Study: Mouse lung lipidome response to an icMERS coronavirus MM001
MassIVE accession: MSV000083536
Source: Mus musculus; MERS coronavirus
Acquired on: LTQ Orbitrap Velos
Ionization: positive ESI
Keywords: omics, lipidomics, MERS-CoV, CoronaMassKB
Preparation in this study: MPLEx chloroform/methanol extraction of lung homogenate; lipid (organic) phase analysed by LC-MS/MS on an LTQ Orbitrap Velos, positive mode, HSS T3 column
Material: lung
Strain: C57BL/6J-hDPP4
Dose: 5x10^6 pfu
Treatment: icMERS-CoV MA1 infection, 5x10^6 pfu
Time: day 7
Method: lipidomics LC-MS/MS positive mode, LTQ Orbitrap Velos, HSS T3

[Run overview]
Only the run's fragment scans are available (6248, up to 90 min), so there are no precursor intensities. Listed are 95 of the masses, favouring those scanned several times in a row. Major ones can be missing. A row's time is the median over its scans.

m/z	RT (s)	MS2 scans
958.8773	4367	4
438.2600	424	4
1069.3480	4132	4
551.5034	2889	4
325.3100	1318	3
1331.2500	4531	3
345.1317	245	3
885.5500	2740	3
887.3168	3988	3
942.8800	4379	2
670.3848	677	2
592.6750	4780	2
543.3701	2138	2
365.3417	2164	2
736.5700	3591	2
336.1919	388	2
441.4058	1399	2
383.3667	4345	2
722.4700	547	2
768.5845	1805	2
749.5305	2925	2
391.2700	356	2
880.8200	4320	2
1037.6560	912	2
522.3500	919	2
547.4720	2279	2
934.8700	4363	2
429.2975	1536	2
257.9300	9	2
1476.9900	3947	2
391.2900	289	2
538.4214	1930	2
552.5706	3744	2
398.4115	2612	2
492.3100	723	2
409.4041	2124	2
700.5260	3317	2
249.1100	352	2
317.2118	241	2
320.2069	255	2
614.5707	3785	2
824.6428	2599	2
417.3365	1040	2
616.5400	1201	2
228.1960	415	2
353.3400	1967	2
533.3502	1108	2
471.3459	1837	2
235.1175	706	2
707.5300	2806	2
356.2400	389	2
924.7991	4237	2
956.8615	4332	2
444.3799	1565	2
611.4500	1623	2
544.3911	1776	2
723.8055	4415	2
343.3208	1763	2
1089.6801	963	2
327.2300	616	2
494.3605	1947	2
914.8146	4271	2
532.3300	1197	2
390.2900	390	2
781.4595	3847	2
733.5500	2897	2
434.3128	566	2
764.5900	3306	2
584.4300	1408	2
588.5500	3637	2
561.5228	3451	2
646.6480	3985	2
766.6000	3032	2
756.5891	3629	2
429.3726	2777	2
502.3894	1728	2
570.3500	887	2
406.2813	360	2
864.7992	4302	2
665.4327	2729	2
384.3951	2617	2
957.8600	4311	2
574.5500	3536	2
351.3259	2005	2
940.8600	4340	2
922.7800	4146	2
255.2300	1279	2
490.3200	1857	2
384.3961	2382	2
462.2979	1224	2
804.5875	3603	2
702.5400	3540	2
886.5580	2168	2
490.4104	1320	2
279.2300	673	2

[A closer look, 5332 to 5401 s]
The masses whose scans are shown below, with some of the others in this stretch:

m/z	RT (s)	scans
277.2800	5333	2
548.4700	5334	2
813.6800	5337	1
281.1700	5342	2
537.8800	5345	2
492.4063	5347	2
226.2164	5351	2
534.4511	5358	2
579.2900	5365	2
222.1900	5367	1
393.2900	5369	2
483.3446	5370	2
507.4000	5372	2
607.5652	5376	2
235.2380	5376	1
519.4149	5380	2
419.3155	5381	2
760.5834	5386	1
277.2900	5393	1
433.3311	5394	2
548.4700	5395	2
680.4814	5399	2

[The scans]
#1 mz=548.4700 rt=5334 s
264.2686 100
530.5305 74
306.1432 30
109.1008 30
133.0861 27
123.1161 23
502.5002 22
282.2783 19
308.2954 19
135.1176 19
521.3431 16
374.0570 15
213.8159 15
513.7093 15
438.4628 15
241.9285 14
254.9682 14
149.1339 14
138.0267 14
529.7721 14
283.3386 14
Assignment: Fragments with one fitting formula: 135.1176 C10H15+, 109.1008 C8H13+. No confident formula. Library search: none.

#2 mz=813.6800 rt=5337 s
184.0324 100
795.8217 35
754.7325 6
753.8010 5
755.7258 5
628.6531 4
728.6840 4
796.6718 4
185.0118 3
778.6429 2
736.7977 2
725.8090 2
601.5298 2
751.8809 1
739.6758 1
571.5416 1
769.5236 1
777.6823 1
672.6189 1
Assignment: Ion formula probably C47H94N2O6P+.

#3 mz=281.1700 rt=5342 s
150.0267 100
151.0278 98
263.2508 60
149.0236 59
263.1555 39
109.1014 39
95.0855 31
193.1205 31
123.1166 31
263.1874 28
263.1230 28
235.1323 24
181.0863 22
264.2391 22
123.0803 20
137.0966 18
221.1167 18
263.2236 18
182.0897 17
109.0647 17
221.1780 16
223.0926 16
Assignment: Fragments with one fitting formula: 123.1166 C9H15+, 109.1014 C8H13+, 95.0855 C7H11+. No confident formula. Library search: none.

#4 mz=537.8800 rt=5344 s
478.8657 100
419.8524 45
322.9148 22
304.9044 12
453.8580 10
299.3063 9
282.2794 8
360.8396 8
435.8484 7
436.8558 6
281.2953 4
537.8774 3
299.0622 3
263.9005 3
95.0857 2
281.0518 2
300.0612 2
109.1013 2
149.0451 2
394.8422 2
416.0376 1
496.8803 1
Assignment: Reads as inorganic or metal-containing ion.

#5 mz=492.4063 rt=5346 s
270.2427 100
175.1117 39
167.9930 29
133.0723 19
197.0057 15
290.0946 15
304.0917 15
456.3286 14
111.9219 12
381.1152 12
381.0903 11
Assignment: Candidate ion formulas, none certain: C30H54NO4+ 0.14. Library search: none.

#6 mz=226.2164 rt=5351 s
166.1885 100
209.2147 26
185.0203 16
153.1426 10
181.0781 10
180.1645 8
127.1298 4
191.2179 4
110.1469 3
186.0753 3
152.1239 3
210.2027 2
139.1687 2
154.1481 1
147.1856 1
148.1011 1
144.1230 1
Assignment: Composition C14H28NO+; not identified further. A better scan would help confirm this. Much of the strong signal is not assigned to this ion.

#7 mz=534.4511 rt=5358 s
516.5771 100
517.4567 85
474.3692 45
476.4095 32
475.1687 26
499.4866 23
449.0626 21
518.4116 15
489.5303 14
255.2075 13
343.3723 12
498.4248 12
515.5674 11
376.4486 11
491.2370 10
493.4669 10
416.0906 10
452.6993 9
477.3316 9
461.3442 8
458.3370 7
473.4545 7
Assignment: Ion formula probably C33H60NO4+.

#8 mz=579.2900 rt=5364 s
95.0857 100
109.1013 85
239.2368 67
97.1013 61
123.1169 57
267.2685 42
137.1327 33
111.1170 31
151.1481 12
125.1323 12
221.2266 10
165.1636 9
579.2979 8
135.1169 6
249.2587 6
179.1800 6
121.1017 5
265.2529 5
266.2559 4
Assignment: Fragments with one fitting formula: 137.1327 C10H17+, 123.1169 C9H15+, 109.1013 C8H13+, 97.1013 C7H13+, 95.0857 C7H11+. Candidate ion formulas, none certain: C29H43N2O10+ 0.12. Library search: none.

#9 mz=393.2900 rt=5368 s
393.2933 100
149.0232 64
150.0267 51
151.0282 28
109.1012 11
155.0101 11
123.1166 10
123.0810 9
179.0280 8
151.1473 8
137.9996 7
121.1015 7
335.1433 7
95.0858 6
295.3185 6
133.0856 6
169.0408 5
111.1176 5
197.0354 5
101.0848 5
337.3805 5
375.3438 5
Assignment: Fragments with one fitting formula: 123.1166 C9H15+, 121.1015 C9H13+, 111.1176 C8H15+, 109.1012 C8H13+, 95.0858 C7H11+. No confident formula. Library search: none.

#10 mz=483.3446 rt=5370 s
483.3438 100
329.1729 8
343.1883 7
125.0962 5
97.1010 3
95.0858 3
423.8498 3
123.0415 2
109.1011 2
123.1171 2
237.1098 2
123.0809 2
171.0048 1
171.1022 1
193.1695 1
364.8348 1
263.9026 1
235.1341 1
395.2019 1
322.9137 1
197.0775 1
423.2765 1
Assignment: Ion formula probably C29H48NaO4+. Another ion of the same compound would help confirm this.

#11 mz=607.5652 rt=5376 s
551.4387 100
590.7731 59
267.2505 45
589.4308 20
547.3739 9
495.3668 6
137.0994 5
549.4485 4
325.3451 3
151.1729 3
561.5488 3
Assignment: Composition C39H75O4+; not identified further. A better scan would help confirm this.

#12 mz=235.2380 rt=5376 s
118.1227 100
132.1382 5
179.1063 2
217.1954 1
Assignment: Assigned product ions: 132.1382 C7H18NO+, 118.1227 C6H16NO+. Composition C12H31N2O2+; not identified further.

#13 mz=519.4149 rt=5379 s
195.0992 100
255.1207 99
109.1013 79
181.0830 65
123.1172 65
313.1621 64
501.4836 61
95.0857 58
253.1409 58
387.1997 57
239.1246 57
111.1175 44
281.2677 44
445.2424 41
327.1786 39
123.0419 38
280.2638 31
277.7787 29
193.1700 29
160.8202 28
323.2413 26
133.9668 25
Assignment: Fragments with one fitting formula: 123.1172 C9H15+, 111.1175 C8H15+, 109.1013 C8H13+, 95.0857 C7H11+. No confident formula. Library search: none.

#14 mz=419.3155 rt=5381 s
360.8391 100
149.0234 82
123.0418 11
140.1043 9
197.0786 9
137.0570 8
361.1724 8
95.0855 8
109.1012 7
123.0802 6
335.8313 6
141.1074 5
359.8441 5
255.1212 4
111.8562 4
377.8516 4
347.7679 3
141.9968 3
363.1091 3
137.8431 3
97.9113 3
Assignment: Ion formula probably C26H43O4+. A better scan would help confirm this.

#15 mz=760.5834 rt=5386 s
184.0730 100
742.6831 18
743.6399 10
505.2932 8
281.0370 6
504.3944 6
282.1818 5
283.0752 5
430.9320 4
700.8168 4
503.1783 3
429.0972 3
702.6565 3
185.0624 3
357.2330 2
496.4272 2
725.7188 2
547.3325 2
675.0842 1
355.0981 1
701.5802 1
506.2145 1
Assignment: Assigned product ions: 505.2932 C25H46O8P+, 282.1818 C12H29NO4P+, 184.0730 C5H15NO4P+. Lipid: PC 34:1 (C42H82NO8P, [M+H]+).

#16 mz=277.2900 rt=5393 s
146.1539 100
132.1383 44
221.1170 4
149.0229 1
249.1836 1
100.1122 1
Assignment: No confident formula. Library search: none.

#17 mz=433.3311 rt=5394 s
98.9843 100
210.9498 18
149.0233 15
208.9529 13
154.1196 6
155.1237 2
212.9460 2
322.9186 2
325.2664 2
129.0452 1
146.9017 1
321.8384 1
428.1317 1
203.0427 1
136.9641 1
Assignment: Ion formula probably C27H45O4+. A better scan would help confirm this. Much of the strong signal is not assigned to this ion.

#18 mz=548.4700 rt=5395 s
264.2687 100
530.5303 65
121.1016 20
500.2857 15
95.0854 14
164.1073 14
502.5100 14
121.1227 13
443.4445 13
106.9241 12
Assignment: Fragments with one fitting formula: 121.1016 C9H13+, 95.0854 C7H11+. No confident formula. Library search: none.

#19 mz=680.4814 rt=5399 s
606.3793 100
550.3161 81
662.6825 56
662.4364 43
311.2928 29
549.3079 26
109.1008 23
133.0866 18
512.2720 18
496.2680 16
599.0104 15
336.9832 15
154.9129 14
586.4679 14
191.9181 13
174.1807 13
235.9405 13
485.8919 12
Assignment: Fragments with one fitting formula: 133.0866 C6H13O3+, 109.1008 C8H13+. No confident formula. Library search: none.

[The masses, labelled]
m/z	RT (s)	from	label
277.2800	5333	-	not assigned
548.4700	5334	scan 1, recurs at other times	not assigned (perhaps background, or a peak's tail)
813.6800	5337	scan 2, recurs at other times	tentatively C47H94N2O6P+ (perhaps background, or a peak's tail)
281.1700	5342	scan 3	not assigned
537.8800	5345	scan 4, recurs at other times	probably an inorganic or metal-containing ion (perhaps background, or a peak's tail)
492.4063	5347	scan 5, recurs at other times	not assigned (perhaps background, or a peak's tail)
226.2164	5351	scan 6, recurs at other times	probably C14H28NO+ (the spectrum may be mixed) (perhaps background, or a peak's tail)
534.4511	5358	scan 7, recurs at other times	tentatively C33H60NO4+ (perhaps background, or a peak's tail)
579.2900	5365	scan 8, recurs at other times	not assigned (perhaps background, or a peak's tail)
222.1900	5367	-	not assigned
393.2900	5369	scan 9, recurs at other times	not assigned (perhaps background, or a peak's tail)
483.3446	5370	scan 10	tentatively C29H48NaO4+
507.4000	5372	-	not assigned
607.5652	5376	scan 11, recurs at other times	probably C39H75O4+ (perhaps background, or a peak's tail)
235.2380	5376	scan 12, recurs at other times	C12H31N2O2+ (perhaps background, or a peak's tail)
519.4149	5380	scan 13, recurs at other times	not assigned (perhaps background, or a peak's tail)
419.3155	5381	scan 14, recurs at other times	tentatively C26H43O4+ (perhaps background, or a peak's tail)
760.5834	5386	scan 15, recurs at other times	PC 34:1, C42H82NO8P [M+H]+ (perhaps background, or a peak's tail)
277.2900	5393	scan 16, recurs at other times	not assigned (perhaps background, or a peak's tail)
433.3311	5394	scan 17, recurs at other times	tentatively C27H45O4+ (the spectrum may be mixed) (perhaps background, or a peak's tail)
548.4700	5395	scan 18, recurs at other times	not assigned (perhaps background, or a peak's tail)
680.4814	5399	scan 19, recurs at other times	not assigned (perhaps background, or a peak's tail)